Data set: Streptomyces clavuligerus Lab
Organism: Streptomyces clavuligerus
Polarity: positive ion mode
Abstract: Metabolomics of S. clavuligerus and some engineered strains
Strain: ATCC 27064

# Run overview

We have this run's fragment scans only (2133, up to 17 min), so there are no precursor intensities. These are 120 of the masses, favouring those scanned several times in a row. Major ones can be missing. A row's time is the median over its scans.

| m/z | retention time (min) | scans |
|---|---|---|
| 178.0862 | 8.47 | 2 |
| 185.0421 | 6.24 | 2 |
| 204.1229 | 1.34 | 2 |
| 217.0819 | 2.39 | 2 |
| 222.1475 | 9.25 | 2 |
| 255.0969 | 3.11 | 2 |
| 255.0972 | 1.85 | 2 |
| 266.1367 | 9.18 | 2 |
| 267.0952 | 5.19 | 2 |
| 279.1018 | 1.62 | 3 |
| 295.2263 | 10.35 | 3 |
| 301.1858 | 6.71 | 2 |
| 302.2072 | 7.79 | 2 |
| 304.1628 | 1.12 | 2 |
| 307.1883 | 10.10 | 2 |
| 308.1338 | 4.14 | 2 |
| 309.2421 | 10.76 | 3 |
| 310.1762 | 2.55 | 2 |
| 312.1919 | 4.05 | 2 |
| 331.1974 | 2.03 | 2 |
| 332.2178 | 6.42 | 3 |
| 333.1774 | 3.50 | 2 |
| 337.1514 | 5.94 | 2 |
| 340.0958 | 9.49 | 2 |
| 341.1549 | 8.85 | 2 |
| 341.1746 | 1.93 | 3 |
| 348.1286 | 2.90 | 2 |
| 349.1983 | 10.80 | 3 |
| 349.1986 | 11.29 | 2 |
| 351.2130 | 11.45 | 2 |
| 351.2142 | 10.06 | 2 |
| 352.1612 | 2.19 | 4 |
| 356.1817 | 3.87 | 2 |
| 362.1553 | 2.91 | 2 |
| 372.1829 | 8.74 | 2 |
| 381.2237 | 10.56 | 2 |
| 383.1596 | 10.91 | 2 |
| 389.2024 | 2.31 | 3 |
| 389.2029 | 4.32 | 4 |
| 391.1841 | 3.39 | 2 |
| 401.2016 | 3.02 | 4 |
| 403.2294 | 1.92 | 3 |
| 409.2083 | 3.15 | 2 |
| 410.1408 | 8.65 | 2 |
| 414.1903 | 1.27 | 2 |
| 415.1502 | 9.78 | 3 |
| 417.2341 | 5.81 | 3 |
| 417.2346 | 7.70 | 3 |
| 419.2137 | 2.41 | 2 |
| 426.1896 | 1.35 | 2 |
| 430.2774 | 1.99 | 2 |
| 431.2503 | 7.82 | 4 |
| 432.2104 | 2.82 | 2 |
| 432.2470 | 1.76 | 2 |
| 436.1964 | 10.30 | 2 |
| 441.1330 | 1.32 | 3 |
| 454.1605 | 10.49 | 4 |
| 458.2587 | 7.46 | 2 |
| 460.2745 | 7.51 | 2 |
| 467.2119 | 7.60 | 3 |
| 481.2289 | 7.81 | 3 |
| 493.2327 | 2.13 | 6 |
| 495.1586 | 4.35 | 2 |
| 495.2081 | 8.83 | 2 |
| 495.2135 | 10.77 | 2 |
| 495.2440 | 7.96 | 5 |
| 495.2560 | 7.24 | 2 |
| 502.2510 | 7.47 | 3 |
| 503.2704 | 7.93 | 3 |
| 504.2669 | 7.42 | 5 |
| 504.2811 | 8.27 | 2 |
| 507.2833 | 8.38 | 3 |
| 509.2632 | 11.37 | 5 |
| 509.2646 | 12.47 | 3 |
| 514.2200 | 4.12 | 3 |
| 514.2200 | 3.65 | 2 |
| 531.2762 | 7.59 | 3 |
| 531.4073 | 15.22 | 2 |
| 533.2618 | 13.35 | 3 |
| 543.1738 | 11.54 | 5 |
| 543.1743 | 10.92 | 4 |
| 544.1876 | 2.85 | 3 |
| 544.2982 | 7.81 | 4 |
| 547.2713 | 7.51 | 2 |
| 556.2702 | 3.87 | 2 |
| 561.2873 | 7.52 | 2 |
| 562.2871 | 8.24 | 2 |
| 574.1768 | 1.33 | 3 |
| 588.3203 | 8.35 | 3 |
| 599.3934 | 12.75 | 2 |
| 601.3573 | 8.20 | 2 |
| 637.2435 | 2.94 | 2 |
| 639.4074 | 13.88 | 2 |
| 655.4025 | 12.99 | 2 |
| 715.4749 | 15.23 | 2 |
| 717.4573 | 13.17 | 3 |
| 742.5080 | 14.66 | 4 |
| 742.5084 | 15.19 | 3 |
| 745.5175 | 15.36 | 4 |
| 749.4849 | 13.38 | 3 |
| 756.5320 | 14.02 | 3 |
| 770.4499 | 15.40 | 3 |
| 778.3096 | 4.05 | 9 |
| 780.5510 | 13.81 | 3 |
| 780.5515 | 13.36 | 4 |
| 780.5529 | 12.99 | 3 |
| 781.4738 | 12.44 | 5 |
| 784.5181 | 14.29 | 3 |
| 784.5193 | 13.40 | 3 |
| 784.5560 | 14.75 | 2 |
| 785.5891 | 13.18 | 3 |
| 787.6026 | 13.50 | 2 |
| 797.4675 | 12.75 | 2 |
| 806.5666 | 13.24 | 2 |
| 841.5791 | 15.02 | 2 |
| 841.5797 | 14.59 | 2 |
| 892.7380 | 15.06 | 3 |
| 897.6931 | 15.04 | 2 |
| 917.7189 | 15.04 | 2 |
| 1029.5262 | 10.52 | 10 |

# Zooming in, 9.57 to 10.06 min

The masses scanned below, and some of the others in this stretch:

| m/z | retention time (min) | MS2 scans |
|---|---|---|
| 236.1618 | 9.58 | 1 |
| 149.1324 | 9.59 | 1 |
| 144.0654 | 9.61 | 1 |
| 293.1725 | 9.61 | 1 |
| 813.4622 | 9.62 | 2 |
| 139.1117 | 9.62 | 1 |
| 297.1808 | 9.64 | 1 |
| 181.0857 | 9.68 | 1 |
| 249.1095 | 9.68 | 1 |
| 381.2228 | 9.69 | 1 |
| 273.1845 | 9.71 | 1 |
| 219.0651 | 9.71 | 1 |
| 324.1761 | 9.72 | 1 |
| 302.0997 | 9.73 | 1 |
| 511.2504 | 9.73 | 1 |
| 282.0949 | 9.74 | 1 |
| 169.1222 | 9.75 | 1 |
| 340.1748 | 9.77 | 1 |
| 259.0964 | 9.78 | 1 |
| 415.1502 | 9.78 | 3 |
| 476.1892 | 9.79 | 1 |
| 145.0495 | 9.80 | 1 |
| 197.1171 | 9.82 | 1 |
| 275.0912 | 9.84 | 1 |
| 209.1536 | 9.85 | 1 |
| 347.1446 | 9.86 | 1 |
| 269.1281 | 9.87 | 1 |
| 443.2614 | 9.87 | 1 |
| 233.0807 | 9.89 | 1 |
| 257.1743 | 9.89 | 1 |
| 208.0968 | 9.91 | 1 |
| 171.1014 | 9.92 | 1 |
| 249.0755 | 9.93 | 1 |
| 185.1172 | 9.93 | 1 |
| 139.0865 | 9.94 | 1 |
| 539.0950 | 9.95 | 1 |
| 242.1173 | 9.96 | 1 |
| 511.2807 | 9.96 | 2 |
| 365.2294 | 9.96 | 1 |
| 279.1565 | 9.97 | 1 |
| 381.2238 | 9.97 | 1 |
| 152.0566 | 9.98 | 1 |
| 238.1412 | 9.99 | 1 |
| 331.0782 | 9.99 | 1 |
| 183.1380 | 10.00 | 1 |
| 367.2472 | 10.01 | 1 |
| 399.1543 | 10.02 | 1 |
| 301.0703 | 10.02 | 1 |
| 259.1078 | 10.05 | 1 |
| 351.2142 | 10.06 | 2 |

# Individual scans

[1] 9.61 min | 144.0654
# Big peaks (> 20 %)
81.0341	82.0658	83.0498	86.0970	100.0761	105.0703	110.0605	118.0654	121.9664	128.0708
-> Ion formula probably C6H10NO3+. The call may need more than this one scan. Much of the strong signal is not assigned to this ion.

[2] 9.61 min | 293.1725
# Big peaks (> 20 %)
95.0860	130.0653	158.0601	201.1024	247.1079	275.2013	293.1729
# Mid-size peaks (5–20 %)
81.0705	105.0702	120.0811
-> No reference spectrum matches. No formula scored well. Fragments with one fitting formula: 130.0653 C9H8N+, 120.0811 C8H10N+, 95.0860 C7H11+, 81.0705 C6H9+.

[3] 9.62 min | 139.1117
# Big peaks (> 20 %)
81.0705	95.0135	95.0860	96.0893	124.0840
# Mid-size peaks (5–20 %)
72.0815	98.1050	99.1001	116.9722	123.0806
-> Ion formula probably C9H15O+. This ion alone may not settle the call. Much of the strong signal is not assigned to this ion.

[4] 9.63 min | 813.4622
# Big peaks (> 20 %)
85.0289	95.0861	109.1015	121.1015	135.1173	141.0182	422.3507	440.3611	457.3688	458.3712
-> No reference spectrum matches. No formula scored well. Fragments with one fitting formula: 141.0182 C6H5O4+, 135.1173 C10H15+, 121.1015 C9H13+, 109.1015 C8H13+, 95.0861 C7H11+, 85.0289 C4H5O2+.

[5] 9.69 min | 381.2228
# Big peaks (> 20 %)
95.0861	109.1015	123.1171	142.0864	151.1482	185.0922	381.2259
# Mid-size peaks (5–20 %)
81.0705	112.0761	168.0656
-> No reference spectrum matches. Ranked ion formulas (unconfirmed): C16H33N2O8+, score 0.47. Fragments with one fitting formula: 168.0656 C8H10NO3+, 151.1482 C11H19+, 142.0864 C7H12NO2+, 123.1171 C9H15+, 112.0761 C6H10NO+, 109.1015 C8H13+, 95.0861 C7H11+, 81.0705 C6H9+.

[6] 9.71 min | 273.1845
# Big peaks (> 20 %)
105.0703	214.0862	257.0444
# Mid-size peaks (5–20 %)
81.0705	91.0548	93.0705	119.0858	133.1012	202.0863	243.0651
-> Ion formula probably C18H25O2+. Much of the strong signal is not assigned to this ion.

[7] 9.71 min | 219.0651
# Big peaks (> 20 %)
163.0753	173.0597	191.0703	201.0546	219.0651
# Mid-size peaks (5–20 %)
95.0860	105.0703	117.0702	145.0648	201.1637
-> Likely formula C12H10O4 ([M+H]+, ion C12H11O4+).
Structure candidates for C12H10O4 [M+H]+, most likely first: 0.11 Orthosporinin, CC=Cc1cc2cc(O)cc(O)c2c(=O)o1; 0.89 something else
Peak assignments: m/z 105.0703 C8H9+; m/z 117.0702 C9H9+; m/z 145.0648 C10H9O+ (loss of C2H2O3); m/z 163.0753 C10H11O2+ (loss of C2O2); m/z 173.0597 C11H9O2+ (loss of CH2O2); m/z 191.0703 C11H11O3+ (loss of CO); m/z 201.0546 C12H9O3+ (loss of H2O); m/z 219.0651 precursor

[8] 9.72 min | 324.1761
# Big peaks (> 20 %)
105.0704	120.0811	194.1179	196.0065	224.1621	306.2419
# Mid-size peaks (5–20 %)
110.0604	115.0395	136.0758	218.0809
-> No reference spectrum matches. No formula scored well. Fragments with one fitting formula: 136.0758 C8H10NO+, 120.0811 C8H10N+, 115.0395 C5H7O3+, 110.0604 C6H8NO+, 105.0704 C8H9+.

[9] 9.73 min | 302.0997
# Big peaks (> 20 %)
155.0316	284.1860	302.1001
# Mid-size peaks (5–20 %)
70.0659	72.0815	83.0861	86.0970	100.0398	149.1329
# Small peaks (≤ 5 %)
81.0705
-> Ion formula probably C14H17NNaO5+.
Peak assignments: m/z 70.0659 C4H8N+; m/z 72.0815 C4H10N+; m/z 81.0705 C6H9+; m/z 83.0861 C6H11+; m/z 86.0970 C5H12N+; m/z 100.0398 C4H6NO2+; m/z 149.1329 C11H17+; m/z 155.0316 C5H8NaO4+; m/z 302.1001 precursor

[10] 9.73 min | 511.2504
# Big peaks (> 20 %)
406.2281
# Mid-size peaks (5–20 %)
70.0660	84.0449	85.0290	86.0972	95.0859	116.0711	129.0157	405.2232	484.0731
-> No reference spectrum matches. No formula scored well. Fragments with one fitting formula: 116.0711 C5H10NO2+, 95.0859 C7H11+, 85.0290 C4H5O2+, 84.0449 C4H6NO+.

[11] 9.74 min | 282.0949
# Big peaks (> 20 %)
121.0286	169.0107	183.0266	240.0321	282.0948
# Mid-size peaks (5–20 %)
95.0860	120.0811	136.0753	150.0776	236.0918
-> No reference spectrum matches. No formula scored well. Fragments with one fitting formula: 150.0776 C6H8N5+, 120.0811 C8H10N+, 95.0860 C7H11+.

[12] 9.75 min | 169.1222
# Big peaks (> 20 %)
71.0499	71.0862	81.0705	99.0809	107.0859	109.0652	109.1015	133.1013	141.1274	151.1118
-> The ion is C10H17O2+.
Peak assignments: m/z 71.0499 C4H7O+ (loss of C6H10O); m/z 71.0862 C5H11+ (loss of C5H6O2); m/z 81.0705 C6H9+ (loss of C4H8O2); m/z 99.0809 C6H11O+ (loss of C4H6O); m/z 107.0859 C8H11+ (loss of C2H6O2); m/z 109.0652 C7H9O+ (loss of C3H8O); m/z 109.1015 C8H13+ (loss of C2H4O2); m/z 133.1013 C10H13+ (loss of 2 H2O); m/z 141.1274 C9H17O+ (loss of CO); m/z 151.1118 C10H15O+ (loss of H2O)

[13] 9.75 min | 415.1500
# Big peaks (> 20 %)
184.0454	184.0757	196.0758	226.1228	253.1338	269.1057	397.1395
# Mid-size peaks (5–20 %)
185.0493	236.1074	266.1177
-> Ion C21H23N2O7+; neutral C21H22N2O7, RDBE 12; structure open.
Peak assignments: m/z 184.0454 C4H10NO7+; m/z 184.0757 C12H10NO+; m/z 196.0758 C13H10NO+; m/z 226.1228 C15H16NO+; m/z 236.1074 C16H14NO+; m/z 253.1338 C16H17N2O+; m/z 266.1177 C17H16NO2+; m/z 269.1057 C16H15NO3+•; m/z 397.1395 C21H21N2O6+ (loss of H2O)

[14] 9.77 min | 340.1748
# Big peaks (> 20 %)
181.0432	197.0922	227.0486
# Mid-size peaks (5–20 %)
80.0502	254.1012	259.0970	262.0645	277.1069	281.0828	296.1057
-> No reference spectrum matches. No formula scored well.

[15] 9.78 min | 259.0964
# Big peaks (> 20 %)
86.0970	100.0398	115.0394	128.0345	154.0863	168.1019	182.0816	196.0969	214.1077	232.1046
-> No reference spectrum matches. No formula scored well. Fragments with one fitting formula: 154.0863 C8H12NO2+, 115.0394 C5H7O3+, 100.0398 C4H6NO2+, 86.0970 C5H12N+.

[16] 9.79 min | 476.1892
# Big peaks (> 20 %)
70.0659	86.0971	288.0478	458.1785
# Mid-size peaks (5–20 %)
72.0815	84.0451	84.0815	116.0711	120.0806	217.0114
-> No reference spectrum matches. Ranked ion formulas (unconfirmed): C28H30NO4S+, score 0.78; C22H31NNaO9+, score 0.20. Assuming C28H30NO4S+: assigned ions: 458.1785 C28H28NO3S+, 288.0478 C18H10NOS+, 120.0806 C8H10N+, 116.0711 C5H10NO2+, 86.0971 C5H12N+, 84.0815 C5H10N+, 84.0451 C4H6NO+, 72.0815 C4H10N+, 70.0659 C4H8N+.

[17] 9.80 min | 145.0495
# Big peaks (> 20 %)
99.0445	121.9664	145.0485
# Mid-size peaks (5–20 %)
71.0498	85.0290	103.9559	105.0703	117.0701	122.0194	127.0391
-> The ion is C6H9O4+.

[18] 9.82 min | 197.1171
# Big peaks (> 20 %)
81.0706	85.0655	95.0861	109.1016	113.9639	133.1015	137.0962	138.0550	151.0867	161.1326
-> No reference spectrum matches. No formula scored well. Precursor loses C2H4O2 to 137.0962, CH2O2 + H2O to 133.1015. Fragments with one fitting formula: 151.0867 C8H11N2O+, 138.0550 C7H8NO2+, 137.0962 C9H13O+, 133.1015 C10H13+, 109.1016 C8H13+, 95.0861 C7H11+.

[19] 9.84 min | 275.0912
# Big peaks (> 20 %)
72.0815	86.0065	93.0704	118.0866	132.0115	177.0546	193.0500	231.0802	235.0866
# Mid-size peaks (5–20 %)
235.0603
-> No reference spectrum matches. No formula scored well. Fragments with one fitting formula: 118.0866 C5H12NO2+, 93.0704 C7H9+.

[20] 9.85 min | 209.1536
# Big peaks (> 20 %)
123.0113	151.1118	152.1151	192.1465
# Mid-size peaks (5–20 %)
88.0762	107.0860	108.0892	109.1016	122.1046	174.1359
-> Likely formula C13H20O2 ([M+H]+, ion C13H21O2+). Much of the strong signal is not assigned to this ion.

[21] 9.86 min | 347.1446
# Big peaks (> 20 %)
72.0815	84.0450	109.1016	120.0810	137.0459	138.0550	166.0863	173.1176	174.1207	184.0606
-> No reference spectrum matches. Ranked ion formulas (unconfirmed): C14H23N2O8+, score 0.57. Top candidate: [M+H]+ of C14H22N2O8. Assuming C14H23N2O8+: assigned ions: 184.0606 C8H10NO4+, 173.1176 C9H17O3+, 166.0863 C9H12NO2+, 138.0550 C7H8NO2+, 120.0810 C8H10N+, 109.1016 C8H13+, 84.0450 C4H6NO+, 72.0815 C4H10N+.

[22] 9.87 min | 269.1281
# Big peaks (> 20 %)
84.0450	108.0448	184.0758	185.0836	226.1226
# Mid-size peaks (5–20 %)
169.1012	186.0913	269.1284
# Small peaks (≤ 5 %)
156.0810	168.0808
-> Reads as calcium adduct ion (CaC10H24NO3Na+).

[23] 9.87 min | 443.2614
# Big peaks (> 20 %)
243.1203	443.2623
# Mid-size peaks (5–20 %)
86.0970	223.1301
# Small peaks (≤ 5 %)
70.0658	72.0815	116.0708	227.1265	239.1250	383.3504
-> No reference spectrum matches. No formula scored well. Fragments with one fitting formula: 116.0708 C5H10NO2+, 86.0970 C5H12N+.

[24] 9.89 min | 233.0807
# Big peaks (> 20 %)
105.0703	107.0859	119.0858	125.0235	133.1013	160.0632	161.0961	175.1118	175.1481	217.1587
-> Ion formula probably C13H13O4+.
Peak assignments: m/z 105.0703 C8H9+; m/z 119.0858 C9H11+; m/z 125.0235 C6H5O3+; m/z 133.1013 C10H13+ (loss of C3O4); m/z 161.0961 C11H13O+ (loss of C2O3)

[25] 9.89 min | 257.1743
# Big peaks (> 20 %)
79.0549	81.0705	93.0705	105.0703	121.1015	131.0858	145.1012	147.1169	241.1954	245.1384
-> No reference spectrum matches. No formula scored well. Fragments with one fitting formula: 121.1015 C9H13+, 93.0705 C7H9+, 81.0705 C6H9+, 79.0549 C6H7+.

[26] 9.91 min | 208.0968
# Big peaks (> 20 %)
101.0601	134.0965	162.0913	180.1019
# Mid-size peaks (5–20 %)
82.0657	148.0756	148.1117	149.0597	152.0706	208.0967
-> The ion is C11H14NO3+.
Peak assignments: m/z 82.0657 C5H8N+; m/z 101.0601 C5H9O2+; m/z 134.0965 C9H12N+ (loss of C2H2O3); m/z 148.0756 C9H10NO+ (loss of C2H4O2); m/z 149.0597 C9H9O2+ (loss of C2H5NO); m/z 152.0706 C8H10NO2+ (loss of C3H4O); m/z 162.0913 C10H12NO+ (loss of CH2O2); m/z 180.1019 C10H14NO2+ (loss of CO); m/z 208.0967 precursor

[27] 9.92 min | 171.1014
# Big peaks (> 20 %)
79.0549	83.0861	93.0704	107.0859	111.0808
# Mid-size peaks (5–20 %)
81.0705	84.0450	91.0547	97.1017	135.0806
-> The ion is C9H15O3+.
Peak assignments: m/z 79.0549 C6H7+ (loss of C3H8O3); m/z 81.0705 C6H9+ (loss of C3H6O3); m/z 83.0861 C6H11+ (loss of C3H4O3); m/z 91.0547 C7H7+; m/z 93.0704 C7H9+ (loss of C2H6O3); m/z 97.1017 C7H13+ (loss of C2H2O3); m/z 107.0859 C8H11+ (loss of CH2O2 + H2O); m/z 111.0808 C7H11O+ (loss of C2H4O2); m/z 135.0806 C9H11O+ (loss of 2 H2O)

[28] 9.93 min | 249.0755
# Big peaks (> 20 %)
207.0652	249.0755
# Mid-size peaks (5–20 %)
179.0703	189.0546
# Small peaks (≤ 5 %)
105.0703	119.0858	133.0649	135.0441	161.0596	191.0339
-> Likely formula C13H12O5 ([M+H]+, ion C13H13O5+).
Structure candidates for C13H12O5 [M+H]+, most likely first: 0.12 CC(=O)Cc1cc2cc(O)c(C)c(O)c2c(=O)o1 (in silico); 0.03 COc1cc(O)c2c(=O)oc(CC(C)=O)cc2c1 (in silico); 0.85 something else
Peak assignments: m/z 105.0703 C8H9+; m/z 133.0649 C9H9O+; m/z 135.0441 C8H7O2+; m/z 179.0703 C10H11O3+ (loss of C3H2O2); m/z 189.0546 C11H9O3+ (loss of C2H4O2); m/z 207.0652 C11H11O4+ (loss of C2H2O); m/z 249.0755 precursor

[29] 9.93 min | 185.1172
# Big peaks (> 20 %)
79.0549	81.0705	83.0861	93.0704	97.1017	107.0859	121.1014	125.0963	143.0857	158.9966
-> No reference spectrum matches. No formula scored well. Precursor loses C2H4O2 to 125.0963, CH2O2 + H2O to 121.1014. Fragments with one fitting formula: 125.0963 C8H13O+, 121.1014 C9H13+, 107.0859 C8H11+, 97.1017 C7H13+, 93.0704 C7H9+, 83.0861 C6H11+, 81.0705 C6H9+, 79.0549 C6H7+.

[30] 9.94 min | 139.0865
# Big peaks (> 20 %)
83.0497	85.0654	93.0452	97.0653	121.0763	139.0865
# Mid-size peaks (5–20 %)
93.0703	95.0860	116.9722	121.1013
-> The ion is C7H11N2O+.
Peak assignments: m/z 83.0497 C5H7O+ (loss of C2H4N2); m/z 85.0654 C5H9O+ (loss of C2H2N2); m/z 93.0452 C5H5N2+ (loss of C2H6O); m/z 97.0653 C6H9O+ (loss of CH2N2); m/z 121.0763 C7H9N2+ (loss of H2O); m/z 139.0865 precursor

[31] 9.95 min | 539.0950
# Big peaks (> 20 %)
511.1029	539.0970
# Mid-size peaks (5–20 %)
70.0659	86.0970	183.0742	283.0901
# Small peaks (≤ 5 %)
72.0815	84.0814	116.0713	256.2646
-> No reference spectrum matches. No formula scored well. Fragments with one fitting formula: 116.0713 C5H10NO2+, 86.0970 C5H12N+, 84.0814 C5H10N+.

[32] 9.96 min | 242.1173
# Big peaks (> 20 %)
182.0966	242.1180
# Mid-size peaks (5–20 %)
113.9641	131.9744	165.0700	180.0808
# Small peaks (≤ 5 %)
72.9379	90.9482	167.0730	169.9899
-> The ion is C15H16NO2+.
Peak assignments: m/z 165.0700 C13H9+ (loss of C2H7NO2); m/z 180.0808 C13H10N+ (loss of C2H6O2); m/z 182.0966 C13H12N+ (loss of C2H4O2); m/z 242.1180 precursor

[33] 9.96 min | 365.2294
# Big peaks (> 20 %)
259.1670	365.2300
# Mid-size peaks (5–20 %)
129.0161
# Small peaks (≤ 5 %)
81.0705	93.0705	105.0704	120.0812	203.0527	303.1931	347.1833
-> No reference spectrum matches. No formula scored well. Fragments with one fitting formula: 120.0812 C8H10N+, 105.0704 C8H9+, 93.0705 C7H9+, 81.0705 C6H9+.

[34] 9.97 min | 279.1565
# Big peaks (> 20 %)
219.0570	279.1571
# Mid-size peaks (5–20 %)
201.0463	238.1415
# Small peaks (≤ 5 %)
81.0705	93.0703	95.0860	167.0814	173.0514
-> Ion formula probably C14H24NaO4+. A better scan would help confirm this.

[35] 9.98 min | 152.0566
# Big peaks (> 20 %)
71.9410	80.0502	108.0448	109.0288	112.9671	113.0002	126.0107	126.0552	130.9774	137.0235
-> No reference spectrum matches. No formula scored well. Fragments with one fitting formula: 109.0288 C6H5O2+, 108.0448 C6H6NO+.

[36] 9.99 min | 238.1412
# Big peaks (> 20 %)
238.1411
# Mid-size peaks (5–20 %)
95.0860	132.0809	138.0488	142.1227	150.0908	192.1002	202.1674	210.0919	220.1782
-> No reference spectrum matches. No formula scored well. Precursor loses C2H6O to 192.1002. Fragments with one fitting formula: 142.1227 C8H16NO+, 95.0860 C7H11+.

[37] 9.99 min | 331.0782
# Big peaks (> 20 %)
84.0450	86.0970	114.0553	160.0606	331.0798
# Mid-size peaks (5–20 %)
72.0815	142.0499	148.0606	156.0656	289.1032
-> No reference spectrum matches. Ranked ion formulas (unconfirmed): C13H19N2O4S2+, score 0.19. Fragments with one fitting formula: 160.0606 C6H10NO4+, 156.0656 C7H10NO3+, 148.0606 C5H10NO4+, 142.0499 C6H8NO3+, 114.0553 C5H8NO2+, 86.0970 C5H12N+, 84.0450 C4H6NO+.

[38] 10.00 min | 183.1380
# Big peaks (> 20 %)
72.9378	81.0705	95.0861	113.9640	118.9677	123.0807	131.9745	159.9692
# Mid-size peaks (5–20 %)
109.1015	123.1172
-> Likely formula C11H18O2 ([M+H]+, ion C11H19O2+). Much of the strong signal is not assigned to this ion.

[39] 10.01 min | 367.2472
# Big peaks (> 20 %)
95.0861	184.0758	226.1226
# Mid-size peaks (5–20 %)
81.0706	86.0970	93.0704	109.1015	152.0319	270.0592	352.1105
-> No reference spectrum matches. No formula scored well. Fragments with one fitting formula: 109.1015 C8H13+, 95.0861 C7H11+, 93.0704 C7H9+, 86.0970 C5H12N+.

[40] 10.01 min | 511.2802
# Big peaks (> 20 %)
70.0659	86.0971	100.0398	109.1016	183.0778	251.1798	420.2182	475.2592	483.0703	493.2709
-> Likely formula C29H38N2O6 ([M+H]+, ion C29H39N2O6+).
Peak assignments: m/z 70.0659 C4H8N+; m/z 86.0971 C5H12N+; m/z 100.0398 C4H6NO2+; m/z 109.1016 C8H13+; m/z 183.0778 C8H11N2O3+; m/z 251.1798 C19H23+; m/z 420.2182 C26H30NO4+ (loss of C3H9NO2); m/z 475.2592 C29H35N2O4+ (loss of 2 H2O); m/z 493.2709 C29H37N2O5+ (loss of H2O)

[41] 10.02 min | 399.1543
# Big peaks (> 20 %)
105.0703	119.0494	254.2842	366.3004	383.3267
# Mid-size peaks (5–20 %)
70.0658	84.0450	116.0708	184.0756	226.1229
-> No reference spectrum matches. No formula scored well. Fragments with one fitting formula: 116.0708 C5H10NO2+, 105.0703 C8H9+, 84.0450 C4H6NO+, 70.0658 C4H8N+.

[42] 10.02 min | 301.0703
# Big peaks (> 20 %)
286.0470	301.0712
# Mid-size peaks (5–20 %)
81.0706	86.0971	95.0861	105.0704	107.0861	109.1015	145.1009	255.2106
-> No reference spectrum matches. No formula scored well. Fragments with one fitting formula: 107.0861 C8H11+, 105.0704 C8H9+, 95.0861 C7H11+, 86.0971 C5H12N+.

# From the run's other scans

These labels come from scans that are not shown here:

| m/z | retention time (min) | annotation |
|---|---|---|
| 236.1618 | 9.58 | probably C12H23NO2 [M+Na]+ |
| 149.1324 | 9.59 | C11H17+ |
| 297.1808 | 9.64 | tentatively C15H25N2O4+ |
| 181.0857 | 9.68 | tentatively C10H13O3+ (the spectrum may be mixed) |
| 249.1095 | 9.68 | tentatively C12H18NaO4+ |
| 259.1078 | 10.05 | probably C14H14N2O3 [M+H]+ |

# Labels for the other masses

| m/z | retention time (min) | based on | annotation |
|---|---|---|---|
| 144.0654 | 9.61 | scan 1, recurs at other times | tentatively C6H10NO3+ (the spectrum may be mixed) (perhaps background, or a peak's tail) |
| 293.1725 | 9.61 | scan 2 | unassigned |
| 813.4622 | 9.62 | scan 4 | unassigned |
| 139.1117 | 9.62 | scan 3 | tentatively C9H15O+ (the spectrum may be mixed) |
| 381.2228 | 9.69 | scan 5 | unassigned |
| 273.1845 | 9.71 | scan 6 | tentatively C18H25O2+ (the spectrum may be mixed) |
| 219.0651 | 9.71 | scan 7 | probably C12H10O4 [M+H]+ |
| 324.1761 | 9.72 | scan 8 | unassigned |
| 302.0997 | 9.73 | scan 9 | tentatively C14H17NNaO5+ |
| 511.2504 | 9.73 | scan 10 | unassigned |
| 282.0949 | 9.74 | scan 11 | unassigned |
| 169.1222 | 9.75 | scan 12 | C10H17O2+ |
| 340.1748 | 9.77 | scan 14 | unassigned |
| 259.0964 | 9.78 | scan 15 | unassigned |
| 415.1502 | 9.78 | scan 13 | C21H23N2O7+ |
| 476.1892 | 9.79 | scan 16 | unassigned |
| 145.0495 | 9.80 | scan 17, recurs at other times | probably C6H9O4+ (perhaps background, or a peak's tail) |
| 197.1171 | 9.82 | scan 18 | unassigned |
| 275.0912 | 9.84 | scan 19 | unassigned |
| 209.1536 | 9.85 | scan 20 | probably C13H20O2 [M+H]+ (the spectrum may be mixed) |
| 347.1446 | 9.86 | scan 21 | unassigned |
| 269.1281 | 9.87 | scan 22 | probably a calcium adduct ion |
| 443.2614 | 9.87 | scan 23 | unassigned |
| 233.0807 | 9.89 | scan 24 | tentatively C13H13O4+ |
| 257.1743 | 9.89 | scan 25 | unassigned |
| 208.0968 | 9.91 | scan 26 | C11H14NO3+ |
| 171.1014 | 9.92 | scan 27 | C9H15O3+ |
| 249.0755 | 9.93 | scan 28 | probably C13H12O5 [M+H]+ |
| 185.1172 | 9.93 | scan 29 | unassigned |
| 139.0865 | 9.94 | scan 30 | C7H11N2O+ |
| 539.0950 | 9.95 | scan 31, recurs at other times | unassigned (perhaps background, or a peak's tail) |
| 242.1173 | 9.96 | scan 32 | C15H16NO2+ |
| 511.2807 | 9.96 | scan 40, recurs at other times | probably C29H38N2O6 [M+H]+ (perhaps background, or a peak's tail) |
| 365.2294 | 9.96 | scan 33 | unassigned |
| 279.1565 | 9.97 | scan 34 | tentatively C14H24NaO4+ |
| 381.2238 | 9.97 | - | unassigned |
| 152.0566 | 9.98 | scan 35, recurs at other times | unassigned (perhaps background, or a peak's tail) |
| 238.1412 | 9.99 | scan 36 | unassigned |
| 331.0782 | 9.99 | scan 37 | unassigned |
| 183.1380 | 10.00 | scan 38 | probably C11H18O2 [M+H]+ (the spectrum may be mixed) |
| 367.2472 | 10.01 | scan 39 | unassigned |
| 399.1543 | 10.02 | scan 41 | unassigned |
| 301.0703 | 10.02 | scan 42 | unassigned |
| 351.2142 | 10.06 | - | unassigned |